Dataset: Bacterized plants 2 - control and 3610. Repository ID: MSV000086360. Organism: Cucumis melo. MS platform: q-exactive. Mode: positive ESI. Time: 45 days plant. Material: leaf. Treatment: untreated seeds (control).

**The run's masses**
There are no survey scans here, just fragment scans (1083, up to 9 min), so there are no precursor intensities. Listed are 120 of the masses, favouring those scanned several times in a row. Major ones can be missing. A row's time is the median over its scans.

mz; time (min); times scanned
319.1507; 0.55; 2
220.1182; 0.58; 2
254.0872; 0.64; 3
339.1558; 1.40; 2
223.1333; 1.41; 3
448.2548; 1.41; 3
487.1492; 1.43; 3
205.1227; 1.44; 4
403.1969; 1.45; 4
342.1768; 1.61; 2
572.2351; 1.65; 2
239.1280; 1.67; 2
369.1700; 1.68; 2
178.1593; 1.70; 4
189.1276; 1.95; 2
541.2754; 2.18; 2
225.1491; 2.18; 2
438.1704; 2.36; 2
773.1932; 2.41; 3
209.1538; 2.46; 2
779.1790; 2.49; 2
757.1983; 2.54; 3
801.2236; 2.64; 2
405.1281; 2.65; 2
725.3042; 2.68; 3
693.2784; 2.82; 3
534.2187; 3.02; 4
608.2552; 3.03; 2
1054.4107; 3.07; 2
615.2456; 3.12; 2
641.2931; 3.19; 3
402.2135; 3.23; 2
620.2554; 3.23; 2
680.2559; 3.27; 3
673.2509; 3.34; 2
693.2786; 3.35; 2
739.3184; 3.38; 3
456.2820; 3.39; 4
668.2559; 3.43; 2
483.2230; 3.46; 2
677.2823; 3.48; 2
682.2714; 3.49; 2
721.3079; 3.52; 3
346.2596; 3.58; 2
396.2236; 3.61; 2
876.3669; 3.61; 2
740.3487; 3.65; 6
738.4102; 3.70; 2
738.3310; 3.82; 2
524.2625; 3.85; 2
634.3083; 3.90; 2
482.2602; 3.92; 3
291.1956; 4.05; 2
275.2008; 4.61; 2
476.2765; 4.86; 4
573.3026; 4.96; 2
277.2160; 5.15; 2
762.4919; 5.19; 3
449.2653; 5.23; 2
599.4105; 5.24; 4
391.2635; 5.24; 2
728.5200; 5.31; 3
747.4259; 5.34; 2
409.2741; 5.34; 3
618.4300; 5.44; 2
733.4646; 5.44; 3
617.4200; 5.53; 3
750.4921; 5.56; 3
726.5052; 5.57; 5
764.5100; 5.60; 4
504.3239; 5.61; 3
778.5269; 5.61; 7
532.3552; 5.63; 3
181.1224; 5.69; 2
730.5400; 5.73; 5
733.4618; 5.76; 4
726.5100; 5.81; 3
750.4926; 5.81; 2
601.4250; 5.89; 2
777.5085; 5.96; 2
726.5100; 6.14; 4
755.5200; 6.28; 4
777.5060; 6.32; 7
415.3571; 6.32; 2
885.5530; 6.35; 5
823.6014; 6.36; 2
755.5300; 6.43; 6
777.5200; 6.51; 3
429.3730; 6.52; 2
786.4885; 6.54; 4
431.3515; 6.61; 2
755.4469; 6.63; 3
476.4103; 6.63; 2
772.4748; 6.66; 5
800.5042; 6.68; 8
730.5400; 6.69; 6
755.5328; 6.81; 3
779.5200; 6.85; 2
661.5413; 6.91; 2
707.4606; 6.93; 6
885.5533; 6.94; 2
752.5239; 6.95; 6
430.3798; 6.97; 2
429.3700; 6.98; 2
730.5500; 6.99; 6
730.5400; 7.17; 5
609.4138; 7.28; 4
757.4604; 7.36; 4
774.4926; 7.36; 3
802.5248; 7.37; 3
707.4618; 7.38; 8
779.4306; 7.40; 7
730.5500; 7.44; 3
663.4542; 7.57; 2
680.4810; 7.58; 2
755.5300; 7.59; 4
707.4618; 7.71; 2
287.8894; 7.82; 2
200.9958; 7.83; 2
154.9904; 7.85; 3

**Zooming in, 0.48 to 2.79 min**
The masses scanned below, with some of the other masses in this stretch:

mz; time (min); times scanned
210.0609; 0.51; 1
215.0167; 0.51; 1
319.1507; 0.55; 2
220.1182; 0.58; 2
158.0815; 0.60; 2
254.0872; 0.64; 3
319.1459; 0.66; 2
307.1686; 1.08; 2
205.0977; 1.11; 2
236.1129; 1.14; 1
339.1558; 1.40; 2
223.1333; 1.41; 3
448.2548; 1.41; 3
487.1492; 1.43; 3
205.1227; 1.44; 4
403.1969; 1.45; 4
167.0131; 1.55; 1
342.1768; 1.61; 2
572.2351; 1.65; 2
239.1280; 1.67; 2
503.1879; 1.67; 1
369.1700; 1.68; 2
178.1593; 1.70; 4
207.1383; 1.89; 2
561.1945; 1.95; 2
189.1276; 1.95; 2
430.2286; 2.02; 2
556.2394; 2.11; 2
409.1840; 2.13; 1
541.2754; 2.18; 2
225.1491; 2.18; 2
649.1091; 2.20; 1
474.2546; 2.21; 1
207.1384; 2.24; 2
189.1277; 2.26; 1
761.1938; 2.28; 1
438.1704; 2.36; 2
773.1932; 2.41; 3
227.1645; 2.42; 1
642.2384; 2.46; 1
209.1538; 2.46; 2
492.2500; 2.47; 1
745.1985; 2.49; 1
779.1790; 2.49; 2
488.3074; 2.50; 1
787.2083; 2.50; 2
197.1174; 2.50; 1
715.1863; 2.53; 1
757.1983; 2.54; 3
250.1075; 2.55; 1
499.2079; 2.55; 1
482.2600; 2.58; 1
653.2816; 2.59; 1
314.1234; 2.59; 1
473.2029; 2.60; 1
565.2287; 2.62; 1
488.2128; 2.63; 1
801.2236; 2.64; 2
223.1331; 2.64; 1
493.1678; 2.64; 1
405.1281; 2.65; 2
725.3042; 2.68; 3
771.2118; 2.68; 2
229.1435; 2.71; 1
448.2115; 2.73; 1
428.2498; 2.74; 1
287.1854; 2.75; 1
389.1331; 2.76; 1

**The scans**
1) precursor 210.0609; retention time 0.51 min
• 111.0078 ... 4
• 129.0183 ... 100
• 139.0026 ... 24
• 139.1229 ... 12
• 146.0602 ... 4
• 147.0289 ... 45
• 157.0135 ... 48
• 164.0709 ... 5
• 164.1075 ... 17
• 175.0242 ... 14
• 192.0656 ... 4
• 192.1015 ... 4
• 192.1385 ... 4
C6H8O7, seen as [M+NH4]+. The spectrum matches Citric acid, O=C(O)CC(O)(CC(=O)O)C(=O)O (MSI level 2).
Peaks:
  111.0078: C5H3O3+
  129.0183: C5H5O4+
  147.0289: C5H7O5+ loss of CH5NO2
  157.0135: C6H5O5+ loss of 2 H2O + NH3
  175.0242: C6H7O6+ loss of H2O + NH3

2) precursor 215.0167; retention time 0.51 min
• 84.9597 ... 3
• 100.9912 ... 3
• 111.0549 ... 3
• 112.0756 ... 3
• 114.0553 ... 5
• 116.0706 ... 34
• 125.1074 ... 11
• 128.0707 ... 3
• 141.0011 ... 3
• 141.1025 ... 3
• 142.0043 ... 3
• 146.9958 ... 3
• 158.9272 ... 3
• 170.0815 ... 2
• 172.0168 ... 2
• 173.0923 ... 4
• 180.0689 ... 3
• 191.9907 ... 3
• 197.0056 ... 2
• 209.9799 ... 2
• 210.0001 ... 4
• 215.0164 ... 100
Appears at about the same time as scan 1, and the two masses fit one molecule, C6H8O7, as [M+NH4]+ there and [M+Na]+ here. From this scan alone: Likely inorganic or metal-containing ion. A better scan would help confirm this. (p = 0.78)

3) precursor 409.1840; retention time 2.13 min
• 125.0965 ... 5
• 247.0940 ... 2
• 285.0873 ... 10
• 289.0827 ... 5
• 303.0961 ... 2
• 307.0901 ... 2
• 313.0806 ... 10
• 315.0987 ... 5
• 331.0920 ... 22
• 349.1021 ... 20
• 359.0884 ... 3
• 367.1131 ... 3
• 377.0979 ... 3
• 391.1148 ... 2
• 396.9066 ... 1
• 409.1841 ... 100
Ion formula C19H30NaO8+; adduct and structure open. This ion alone may not settle the call.

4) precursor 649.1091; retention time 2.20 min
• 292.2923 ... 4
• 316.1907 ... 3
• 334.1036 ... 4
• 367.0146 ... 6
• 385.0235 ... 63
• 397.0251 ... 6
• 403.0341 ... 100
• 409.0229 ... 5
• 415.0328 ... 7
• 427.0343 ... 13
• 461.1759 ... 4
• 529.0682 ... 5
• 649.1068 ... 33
Formula: undetermined. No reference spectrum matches.

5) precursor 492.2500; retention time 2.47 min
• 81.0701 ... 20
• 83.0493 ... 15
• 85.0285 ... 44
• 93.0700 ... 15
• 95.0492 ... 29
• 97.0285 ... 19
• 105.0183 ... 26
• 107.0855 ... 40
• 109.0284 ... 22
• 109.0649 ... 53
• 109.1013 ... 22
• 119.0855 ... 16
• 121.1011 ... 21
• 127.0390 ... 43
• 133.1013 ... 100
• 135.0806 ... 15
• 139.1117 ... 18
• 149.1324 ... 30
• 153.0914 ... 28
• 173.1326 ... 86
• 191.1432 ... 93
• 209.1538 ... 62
Low-mass fragments fit 173.1326 C13H17+, 153.0914 C9H13O2+, 149.1324 C11H17+, 139.1117 C9H15O+, 135.0806 C9H11O+, 133.1013 C10H13+, 127.0390 C6H7O3+, 121.1011 C9H13+, 119.0855 C9H11+, 109.1013 C8H13+, 109.0649 C7H9O+, 109.0284 C6H5O2+, 107.0855 C8H11+, 105.0183 C3H5O4+, 97.0285 C5H5O2+, 95.0492 C6H7O+, 93.0700 C7H9+, 85.0285 C4H5O2+, 83.0493 C5H7O+, 81.0701 C6H9+. Tentative formulas, best first: C28H34N3O5+, score 0.37. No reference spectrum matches.

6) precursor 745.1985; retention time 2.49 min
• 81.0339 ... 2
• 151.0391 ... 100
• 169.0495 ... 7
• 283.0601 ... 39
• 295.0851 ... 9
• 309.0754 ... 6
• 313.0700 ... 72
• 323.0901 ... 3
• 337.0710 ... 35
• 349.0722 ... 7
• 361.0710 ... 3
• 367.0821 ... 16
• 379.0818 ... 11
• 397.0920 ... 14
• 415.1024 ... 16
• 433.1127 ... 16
Likely formula C35H36O18 ([M+H]+, ion C35H37O18+). (p = 0.99). Likely class: Flavonoids.
Peaks:
  151.0391: C8H7O3+
  169.0495: C8H9O4+
  283.0601: C16H11O5+
  309.0754: C18H13O5+
  313.0700: C17H13O6+
  337.0710: C19H13O6+
  349.0722: C20H13O6+
  367.0821: C20H15O7+
  379.0818: C21H15O7+
  397.0920: C21H17O8+
  415.1024: C21H19O9+
  433.1127: C21H21O10+
Candidates for C35H36O18 [M+H]+, with the chance of each:
  COc1cc(C(=O)OCC2OC(OC3C(c4c(O)cc5oc(-c6ccc(O)cc6)cc(=O)c5c4O)OC(CO)C(O)C3O)C(O)C(O)C2O)ccc1O (in silico): 10%
  none of these: 90%

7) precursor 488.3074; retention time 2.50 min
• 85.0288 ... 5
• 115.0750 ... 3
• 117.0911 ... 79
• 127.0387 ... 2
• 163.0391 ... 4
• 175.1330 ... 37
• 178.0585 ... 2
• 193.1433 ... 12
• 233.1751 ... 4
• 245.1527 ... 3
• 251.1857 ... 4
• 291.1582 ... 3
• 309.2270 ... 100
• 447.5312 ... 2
Likely formula C21H42O11 ([M+NH4]+, ion C21H46NO11+). (p = 0.99).
Peaks:
  85.0288: C4H5O2+
  117.0911: C6H13O2+
  163.0391: C9H7O3+
  175.1330: C9H19O3+
  193.1433: C9H21O4+
  233.1751: C12H25O4+
  251.1857: C12H27O5+
  309.2270: C15H33O6+
Candidates for C21H42O11 [M+NH4]+, with the chance of each:
  CC(O)COC(C)COC(C)COC(C)COC(C)COC1OC(CO)C(O)C(O)C1O (in silico): 9%
  CC(CO)OCC(C)OCC(C)OCC(C)OCC(C)OC1OC(CO)C(O)C(O)C1O (in silico): 9%
  none of these: 82%

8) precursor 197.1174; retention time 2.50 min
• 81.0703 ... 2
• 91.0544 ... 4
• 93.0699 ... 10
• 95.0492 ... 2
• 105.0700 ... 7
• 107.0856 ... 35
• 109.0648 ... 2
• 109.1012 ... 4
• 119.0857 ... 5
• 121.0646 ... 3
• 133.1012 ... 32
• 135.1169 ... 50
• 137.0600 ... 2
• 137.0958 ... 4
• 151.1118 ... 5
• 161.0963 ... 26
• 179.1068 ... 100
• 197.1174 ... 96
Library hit: Loliolide; C11H16O3; [M+H]+; CC1(C)CC(O)CC2(C)OC(=O)C=C12. Compound class: Benzofurans.
Peaks:
  81.0703: C6H9+
  91.0544: C7H7+
  93.0699: C7H9+
  95.0492: C6H7O+
  105.0700: C8H9+ loss of C3H8O3
  107.0856: C8H11+ loss of C3H6O3
  109.0648: C7H9O+ loss of C4H8O2
  109.1012: C8H13+ loss of C3H4O3
  119.0857: C9H11+ loss of C2H6O3
  121.0646: C8H9O+ loss of C3H8O2
  133.1012: C10H13+ loss of CH2O2 + H2O
  135.1169: C10H15+ loss of CH2O3
  137.0600: C8H9O2+ loss of C3H8O
  137.0958: C9H13O+ loss of C2H4O2
  151.1118: C10H15O+ loss of CH2O2
  161.0963: C11H13O+ loss of 2 H2O
  179.1068: C11H15O2+ loss of H2O
  197.1174: C11H17O3+ precursor

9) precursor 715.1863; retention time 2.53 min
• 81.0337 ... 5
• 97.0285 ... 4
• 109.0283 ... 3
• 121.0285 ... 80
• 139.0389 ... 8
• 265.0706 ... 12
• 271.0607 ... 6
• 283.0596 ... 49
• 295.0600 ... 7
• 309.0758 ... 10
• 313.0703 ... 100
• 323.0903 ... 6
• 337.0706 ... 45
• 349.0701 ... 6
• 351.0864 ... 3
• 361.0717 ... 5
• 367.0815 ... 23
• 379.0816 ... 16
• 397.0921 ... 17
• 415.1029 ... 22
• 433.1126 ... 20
Likely formula C34H34O17 ([M+H]+, ion C34H35O17+). (p = 0.99). Likely class: Flavonoids.
Peaks:
  81.0337: C5H5O+
  121.0285: C7H5O2+
  139.0389: C7H7O3+
  265.0706: C13H13O6+
  271.0607: C15H11O5+
  283.0596: C16H11O5+
  295.0600: C17H11O5+
  309.0758: C18H13O5+
  313.0703: C17H13O6+
  337.0706: C19H13O6+
  349.0701: C20H13O6+
  361.0717: C21H13O6+
  367.0815: C20H15O7+
  379.0816: C21H15O7+
  397.0921: C21H17O8+
  415.1029: C21H19O9+
  433.1126: C21H21O10+
Candidates for C34H34O17 [M+H]+, with the chance of each:
  O=C(OCC1OC(OC2C(c3c(O)cc4oc(-c5ccc(O)cc5)cc(=O)c4c3O)OC(CO)C(O)C2O)C(O)C(O)C1O)c1ccc(O)cc1 (in silico): 15%
  O=C(OCC1OC(Oc2cc3oc(-c4ccc(O)cc4)cc(=O)c3c(O)c2C2OC(CO)C(O)C(O)C2O)C(O)C(O)C1O)c1ccc(O)cc1 (in silico): 6%
  none of these: 79%

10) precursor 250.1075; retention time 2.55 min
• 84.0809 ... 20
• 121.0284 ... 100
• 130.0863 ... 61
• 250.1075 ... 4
Likely formula C13H15NO4 ([M+H]+, ion C13H16NO4+). (p = 0.98).
Peaks:
  84.0809: C5H10N+
  121.0284: C7H5O2+
  130.0863: C6H12NO2+
  250.1075: C13H16NO4+ precursor
Candidates for C13H15NO4 [M+H]+, with the chance of each:
  1-(4-hydroxybenzoyl)piperidine-2-carboxylic acid, O=C(O)C1CCCCN1C(=O)c1ccc(O)cc1: 12%
  1-(4-hydroxybenzoyl)-2-methylpyrrolidine-2-carboxylic acid, CC1(C(=O)O)CCCN1C(=O)c1ccc(O)cc1: 5%
  none of these: 83%

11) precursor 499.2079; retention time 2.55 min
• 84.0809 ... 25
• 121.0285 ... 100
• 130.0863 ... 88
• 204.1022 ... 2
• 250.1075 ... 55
Comes out with scan 10, and the two masses fit one molecule, C13H15NO4, as [M+H]+ there and [2M+H]+ here. That would make the ion C26H31N2O8+.
Peaks:
  84.0809: C5H10N+
  121.0285: C7H5O2+
  130.0863: C6H12NO2+
  250.1075: C13H16NO4+

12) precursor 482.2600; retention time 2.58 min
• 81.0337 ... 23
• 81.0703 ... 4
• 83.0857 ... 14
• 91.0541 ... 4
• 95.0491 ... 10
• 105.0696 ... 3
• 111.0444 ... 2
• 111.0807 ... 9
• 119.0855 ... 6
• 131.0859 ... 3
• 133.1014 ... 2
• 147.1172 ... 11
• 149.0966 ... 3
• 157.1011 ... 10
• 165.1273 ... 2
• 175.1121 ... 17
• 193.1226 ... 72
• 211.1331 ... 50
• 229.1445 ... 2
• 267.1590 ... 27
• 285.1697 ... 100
Likely formula C21H36O11 ([M+NH4]+, ion C21H40NO11+). (p = 0.98).
Peaks:
  81.0337: C5H5O+
  81.0703: C6H9+
  83.0857: C6H11+
  91.0541: C7H7+
  95.0491: C6H7O+
  111.0807: C7H11O+
  119.0855: C9H11+
  147.1172: C11H15+
  157.1011: C12H13+
  175.1121: C12H15O+
  193.1226: C12H17O2+
  211.1331: C12H19O3+
  285.1697: C15H25O5+

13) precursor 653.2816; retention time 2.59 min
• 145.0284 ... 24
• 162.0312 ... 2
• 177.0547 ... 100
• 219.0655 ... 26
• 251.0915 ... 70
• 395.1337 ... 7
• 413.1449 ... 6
Best ion formula, uncertain: C32H45O14+. (p = 0.58).
Peaks:
  145.0284: C9H5O2+
  177.0547: C10H9O3+
  219.0655: C12H11O4+
  251.0915: C13H15O5+
  395.1337: C19H23O9+
  413.1449: C19H25O10+

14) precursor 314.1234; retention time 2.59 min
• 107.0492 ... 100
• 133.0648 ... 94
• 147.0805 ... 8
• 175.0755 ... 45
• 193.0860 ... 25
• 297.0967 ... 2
Ion formula C14H20NO7+; adduct and structure open. (p = 0.94).
Peaks:
  107.0492: C7H7O+
  133.0648: C9H9O+
  147.0805: C10H11O+
  175.0755: C11H11O2+
  193.0860: C11H13O3+

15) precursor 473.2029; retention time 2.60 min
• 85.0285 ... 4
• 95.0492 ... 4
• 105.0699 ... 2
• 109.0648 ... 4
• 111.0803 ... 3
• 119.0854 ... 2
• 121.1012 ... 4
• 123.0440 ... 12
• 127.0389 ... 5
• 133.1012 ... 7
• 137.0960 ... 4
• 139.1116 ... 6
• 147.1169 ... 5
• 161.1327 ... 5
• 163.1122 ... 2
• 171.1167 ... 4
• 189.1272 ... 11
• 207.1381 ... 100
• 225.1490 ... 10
Ion formula C22H33O11+; adduct and structure open. (p = 0.99).
Peaks:
  85.0285: C4H5O2+
  123.0440: C7H7O2+
  127.0389: C6H7O3+
  133.1012: C10H13+
  139.1116: C9H15O+
  147.1169: C11H15+
  161.1327: C12H17+
  171.1167: C13H15+
  189.1272: C13H17O+
  207.1381: C13H19O2+
  225.1490: C13H21O3+

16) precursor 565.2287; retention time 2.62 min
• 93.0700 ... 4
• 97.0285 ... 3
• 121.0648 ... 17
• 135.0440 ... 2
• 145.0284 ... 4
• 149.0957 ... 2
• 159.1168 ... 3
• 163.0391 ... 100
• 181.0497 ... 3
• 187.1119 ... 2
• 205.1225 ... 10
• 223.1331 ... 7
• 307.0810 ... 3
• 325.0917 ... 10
Best ion formula, uncertain: C28H37O12+. (p = 0.65).
Peaks:
  93.0700: C7H9+
  121.0648: C8H9O+
  163.0391: C9H7O3+
  205.1225: C13H17O2+
  223.1331: C13H19O3+
  325.0917: C15H17O8+

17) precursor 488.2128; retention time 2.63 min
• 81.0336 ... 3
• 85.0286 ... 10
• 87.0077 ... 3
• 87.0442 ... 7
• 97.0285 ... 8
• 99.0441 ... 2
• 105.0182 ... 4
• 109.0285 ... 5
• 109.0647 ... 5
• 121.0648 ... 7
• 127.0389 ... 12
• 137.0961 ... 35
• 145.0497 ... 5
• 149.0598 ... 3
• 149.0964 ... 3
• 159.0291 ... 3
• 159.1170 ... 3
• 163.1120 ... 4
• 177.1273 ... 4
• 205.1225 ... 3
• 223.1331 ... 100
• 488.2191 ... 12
Likely formula C22H30O11 ([M+NH4]+, ion C22H34NO11+). (p = 0.97).
Peaks:
  85.0286: C4H5O2+
  87.0442: C4H7O2+
  97.0285: C5H5O2+
  109.0285: C6H5O2+
  109.0647: C7H9O+
  121.0648: C8H9O+
  127.0389: C6H7O3+
  137.0961: C9H13O+
  145.0497: C6H9O4+
  177.1273: C12H17O+
  223.1331: C13H19O3+

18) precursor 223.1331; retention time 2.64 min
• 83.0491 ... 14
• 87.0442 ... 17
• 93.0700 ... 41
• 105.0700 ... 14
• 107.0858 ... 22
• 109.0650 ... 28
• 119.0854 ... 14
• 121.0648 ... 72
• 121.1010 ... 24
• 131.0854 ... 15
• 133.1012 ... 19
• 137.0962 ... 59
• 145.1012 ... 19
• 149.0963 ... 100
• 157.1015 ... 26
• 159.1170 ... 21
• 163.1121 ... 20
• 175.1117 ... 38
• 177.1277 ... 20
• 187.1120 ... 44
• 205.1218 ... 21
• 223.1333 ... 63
Ion formula C13H19O3+; adduct and structure open. (p = 1.00).
Peaks:
  83.0491: C5H7O+
  87.0442: C4H7O2+
  93.0700: C7H9+
  105.0700: C8H9+
  107.0858: C8H11+
  109.0650: C7H9O+
  119.0854: C9H11+
  121.0648: C8H9O+
  121.1010: C9H13+
  131.0854: C10H11+ loss of C3H8O3
  133.1012: C10H13+ loss of C3H6O3
  137.0962: C9H13O+ loss of C4H6O2
  145.1012: C11H13+ loss of C2H6O3
  149.0963: C10H13O+ loss of C3H6O2
  157.1015: C12H13+
  159.1170: C12H15+ loss of CH2O2 + H2O
  163.1121: C11H15O+ loss of C2H4O2
  175.1117: C12H15O+ loss of CH4O2
  177.1277: C12H17O+ loss of CH2O2
  187.1120: C13H15O+ loss of 2 H2O
  205.1218: C13H17O2+ loss of H2O
  223.1333: C13H19O3+ precursor

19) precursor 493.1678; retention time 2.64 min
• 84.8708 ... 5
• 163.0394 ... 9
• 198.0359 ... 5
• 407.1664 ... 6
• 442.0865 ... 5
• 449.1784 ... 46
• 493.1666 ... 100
Comes out with scan 17, and the two masses fit one molecule, C22H30O11, as [M+NH4]+ there and [M+Na]+ here. So this ion is probably C22H30NaO11+.
Peaks:
  163.0394: C9H7O3+
  407.1664: C19H28NaO8+ loss of C3H2O3
  449.1784: C21H30NaO9+ loss of CO2
  493.1666: C22H30NaO11+ precursor

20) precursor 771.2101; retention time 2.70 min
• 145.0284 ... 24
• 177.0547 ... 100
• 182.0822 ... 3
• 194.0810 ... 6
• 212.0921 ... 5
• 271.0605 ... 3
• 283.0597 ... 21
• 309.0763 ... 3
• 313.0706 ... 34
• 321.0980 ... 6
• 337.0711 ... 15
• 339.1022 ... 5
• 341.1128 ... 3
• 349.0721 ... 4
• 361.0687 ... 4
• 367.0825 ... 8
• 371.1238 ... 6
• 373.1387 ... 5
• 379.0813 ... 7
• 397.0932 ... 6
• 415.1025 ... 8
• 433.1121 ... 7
Ion formula C37H39O18+; adduct and structure open. (p = 1.00). Likely class: Flavonoids.
Peaks:
  145.0284: C9H5O2+
  177.0547: C10H9O3+
  283.0597: C16H11O5+
  313.0706: C17H13O6+
  321.0980: C16H17O7+
  337.0711: C19H13O6+
  339.1022: C23H15O3+
  367.0825: C20H15O7+
  379.0813: C21H15O7+
  397.0932: C21H17O8+
  415.1025: C21H19O9+
  433.1121: C21H21O10+

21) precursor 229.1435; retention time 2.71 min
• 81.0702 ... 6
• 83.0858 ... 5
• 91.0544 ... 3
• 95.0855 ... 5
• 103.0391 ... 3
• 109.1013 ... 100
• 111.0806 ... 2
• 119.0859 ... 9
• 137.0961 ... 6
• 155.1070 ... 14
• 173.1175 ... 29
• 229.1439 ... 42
Likely formula C12H20O4 ([M+H]+, ion C12H21O4+). (p = 0.92).
Peaks:
  81.0702: C6H9+
  83.0858: C6H11+
  95.0855: C7H11+
  109.1013: C8H13+
  119.0859: C9H11+
  137.0961: C9H13O+ loss of C3H8O3
  155.1070: C9H15O2+ loss of C3H6O2
  173.1175: C9H17O3+ loss of C3H4O
  229.1439: C12H21O4+ precursor

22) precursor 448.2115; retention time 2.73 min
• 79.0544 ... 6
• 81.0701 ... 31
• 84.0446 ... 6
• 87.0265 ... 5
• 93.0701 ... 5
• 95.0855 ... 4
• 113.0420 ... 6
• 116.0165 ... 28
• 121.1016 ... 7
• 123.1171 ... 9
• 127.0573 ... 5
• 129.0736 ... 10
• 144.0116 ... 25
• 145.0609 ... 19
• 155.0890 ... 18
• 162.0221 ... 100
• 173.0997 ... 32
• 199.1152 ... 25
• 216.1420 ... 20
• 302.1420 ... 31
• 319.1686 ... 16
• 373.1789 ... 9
Likely formula C19H33N3O7S ([M+H]+, ion C19H34N3O7S+). (p = 0.99).
Peaks:
  79.0544: C6H7+
  81.0701: C6H9+
  84.0446: C4H6NO+
  87.0265: C4H7S+
  93.0701: C7H9+
  95.0855: C7H11+
  113.0420: C6H9S+
  116.0165: C4H6NOS+
  121.1016: C9H13+
  123.1171: C9H15+
  127.0573: C7H11S+
  129.0736: C7H13S+
  144.0116: C5H6NO2S+
  145.0609: C5H9N2O3+
  155.0890: C9H15S+
  162.0221: C5H8NO3S+
  173.0997: C9H17OS+
  199.1152: C11H19OS+
  216.1420: C11H22NOS+
  302.1420: C14H24NO4S+
  319.1686: C14H27N2O4S+
  373.1789: C17H29N2O5S+ loss of C2H5NO2
Candidates for C19H33N3O7S [M+H]+, with the chance of each:
  CCCCCCC(CC=O)SCC(NC(=O)CCC(N)C(=O)O)C(=O)NCC(=O)O: 43%
  none of these: 57%

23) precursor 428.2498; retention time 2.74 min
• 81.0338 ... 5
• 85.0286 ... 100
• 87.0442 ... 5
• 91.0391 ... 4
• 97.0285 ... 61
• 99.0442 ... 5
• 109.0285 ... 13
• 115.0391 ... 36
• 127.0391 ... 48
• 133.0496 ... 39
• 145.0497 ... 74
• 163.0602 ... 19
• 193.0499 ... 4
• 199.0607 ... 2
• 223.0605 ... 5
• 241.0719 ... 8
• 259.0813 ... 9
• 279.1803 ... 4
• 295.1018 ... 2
Likely formula C18H34O10 ([M+NH4]+, ion C18H38NO10+). (p = 1.00). Likely class: Fatty Acyls.
Peaks:
  81.0338: C5H5O+
  85.0286: C4H5O2+
  87.0442: C4H7O2+
  91.0391: C3H7O3+
  97.0285: C5H5O2+
  99.0442: C5H7O2+
  109.0285: C6H5O2+
  115.0391: C5H7O3+
  127.0391: C6H7O3+
  133.0496: C5H9O4+
  145.0497: C6H9O4+
  163.0602: C6H11O5+
  223.0605: C11H11O5+
  279.1803: C13H27O6+

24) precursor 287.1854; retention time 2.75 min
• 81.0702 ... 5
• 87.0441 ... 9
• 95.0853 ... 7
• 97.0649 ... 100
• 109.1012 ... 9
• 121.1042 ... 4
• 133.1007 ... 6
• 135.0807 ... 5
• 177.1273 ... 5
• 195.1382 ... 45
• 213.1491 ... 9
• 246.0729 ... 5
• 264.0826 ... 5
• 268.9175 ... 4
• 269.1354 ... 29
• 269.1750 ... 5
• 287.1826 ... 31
Ion formula C15H27O5+; adduct and structure open. (p = 0.98).
Peaks:
  81.0702: C6H9+
  87.0441: C4H7O2+
  95.0853: C7H11+
  97.0649: C6H9O+
  109.1012: C8H13+
  133.1007: C10H13+
  135.0807: C9H11O+
  177.1273: C12H17O+
  195.1382: C12H19O2+ loss of C3H8O3
  213.1491: C12H21O3+ loss of C3H6O2
  269.1750: C15H25O4+ loss of H2O
  287.1826: C15H27O5+ precursor

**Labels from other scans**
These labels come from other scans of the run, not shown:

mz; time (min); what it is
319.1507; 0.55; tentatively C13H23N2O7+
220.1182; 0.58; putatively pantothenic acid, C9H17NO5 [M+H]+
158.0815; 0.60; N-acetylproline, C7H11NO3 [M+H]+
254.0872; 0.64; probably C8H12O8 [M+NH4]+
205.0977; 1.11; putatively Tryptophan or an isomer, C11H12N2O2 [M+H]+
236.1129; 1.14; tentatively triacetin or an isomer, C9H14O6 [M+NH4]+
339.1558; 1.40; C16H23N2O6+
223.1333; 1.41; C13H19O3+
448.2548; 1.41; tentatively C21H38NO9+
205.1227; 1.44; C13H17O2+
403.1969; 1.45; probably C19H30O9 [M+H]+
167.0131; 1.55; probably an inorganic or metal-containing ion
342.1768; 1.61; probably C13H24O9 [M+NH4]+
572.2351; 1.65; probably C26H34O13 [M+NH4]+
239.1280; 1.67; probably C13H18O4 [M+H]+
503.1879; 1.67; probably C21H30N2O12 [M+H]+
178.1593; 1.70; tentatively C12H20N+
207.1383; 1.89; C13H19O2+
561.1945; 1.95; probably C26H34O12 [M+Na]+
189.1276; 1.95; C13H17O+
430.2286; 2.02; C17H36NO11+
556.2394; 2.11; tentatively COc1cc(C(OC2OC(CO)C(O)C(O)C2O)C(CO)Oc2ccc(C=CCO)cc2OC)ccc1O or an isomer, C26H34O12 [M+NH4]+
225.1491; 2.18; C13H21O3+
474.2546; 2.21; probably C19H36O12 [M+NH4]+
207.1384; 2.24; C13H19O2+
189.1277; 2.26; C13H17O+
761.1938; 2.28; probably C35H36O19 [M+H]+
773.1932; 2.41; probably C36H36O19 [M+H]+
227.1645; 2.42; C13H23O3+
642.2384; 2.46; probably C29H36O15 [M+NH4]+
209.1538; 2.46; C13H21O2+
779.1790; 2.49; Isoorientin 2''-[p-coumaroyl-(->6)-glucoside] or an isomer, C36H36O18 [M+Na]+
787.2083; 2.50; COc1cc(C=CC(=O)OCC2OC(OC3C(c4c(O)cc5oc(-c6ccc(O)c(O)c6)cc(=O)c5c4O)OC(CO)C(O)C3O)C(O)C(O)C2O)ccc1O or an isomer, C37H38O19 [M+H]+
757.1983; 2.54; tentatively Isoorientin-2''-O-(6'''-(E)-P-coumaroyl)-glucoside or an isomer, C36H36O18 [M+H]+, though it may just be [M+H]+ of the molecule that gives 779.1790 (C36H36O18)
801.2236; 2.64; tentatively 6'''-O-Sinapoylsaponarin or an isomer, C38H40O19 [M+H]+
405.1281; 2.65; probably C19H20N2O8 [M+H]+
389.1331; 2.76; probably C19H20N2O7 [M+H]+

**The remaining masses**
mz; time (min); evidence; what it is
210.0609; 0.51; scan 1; putatively Citric acid, C6H8O7 [M+NH4]+
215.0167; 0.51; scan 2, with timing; probably [M+Na]+ of the molecule that gives 210.0609 (putatively Citric acid)
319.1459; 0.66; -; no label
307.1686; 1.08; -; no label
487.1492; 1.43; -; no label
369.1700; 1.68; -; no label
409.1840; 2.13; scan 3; probably C19H30NaO8+
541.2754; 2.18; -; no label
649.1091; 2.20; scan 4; no label
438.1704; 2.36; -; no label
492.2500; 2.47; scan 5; no label
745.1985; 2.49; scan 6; probably C35H36O18 [M+H]+
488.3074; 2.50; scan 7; probably C21H42O11 [M+NH4]+
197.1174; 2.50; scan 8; putatively Loliolide, C11H16O3 [M+H]+
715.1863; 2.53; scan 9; probably C34H34O17 [M+H]+
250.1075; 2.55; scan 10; probably C13H15NO4 [M+H]+
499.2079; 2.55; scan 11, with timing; probably [2M+H]+ of the molecule that gives 250.1075 (C13H15NO4)
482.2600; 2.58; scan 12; probably C21H36O11 [M+NH4]+
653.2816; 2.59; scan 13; tentatively C32H45O14+
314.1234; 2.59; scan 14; C14H20NO7+
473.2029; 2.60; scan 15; C22H33O11+
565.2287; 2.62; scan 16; tentatively C28H37O12+
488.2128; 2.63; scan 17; probably C22H30O11 [M+NH4]+
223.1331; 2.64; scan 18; C13H19O3+
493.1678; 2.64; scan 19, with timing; probably [M+Na]+ of the molecule that gives 488.2128 (C22H30O11)
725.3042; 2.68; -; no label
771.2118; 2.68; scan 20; C37H39O18+
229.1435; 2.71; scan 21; probably C12H20O4 [M+H]+
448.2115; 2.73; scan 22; probably C19H33N3O7S [M+H]+
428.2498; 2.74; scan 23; probably C18H34O10 [M+NH4]+
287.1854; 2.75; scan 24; C15H27O5+

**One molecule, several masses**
- At 0.51 min, 2 masses probably come from one molecule, putatively Citric acid (C6H8O7): 210.0609 [M+NH4]+ and 215.0167 [M+Na]+.
- At 2.55 min, 2 masses probably come from one molecule, C13H15NO4: 250.1075 [M+H]+ and 499.2079 [2M+H]+.
- At 2.63 min, 2 masses probably come from one molecule, C22H30O11: 488.2128 [M+NH4]+ and 493.1678 [M+Na]+.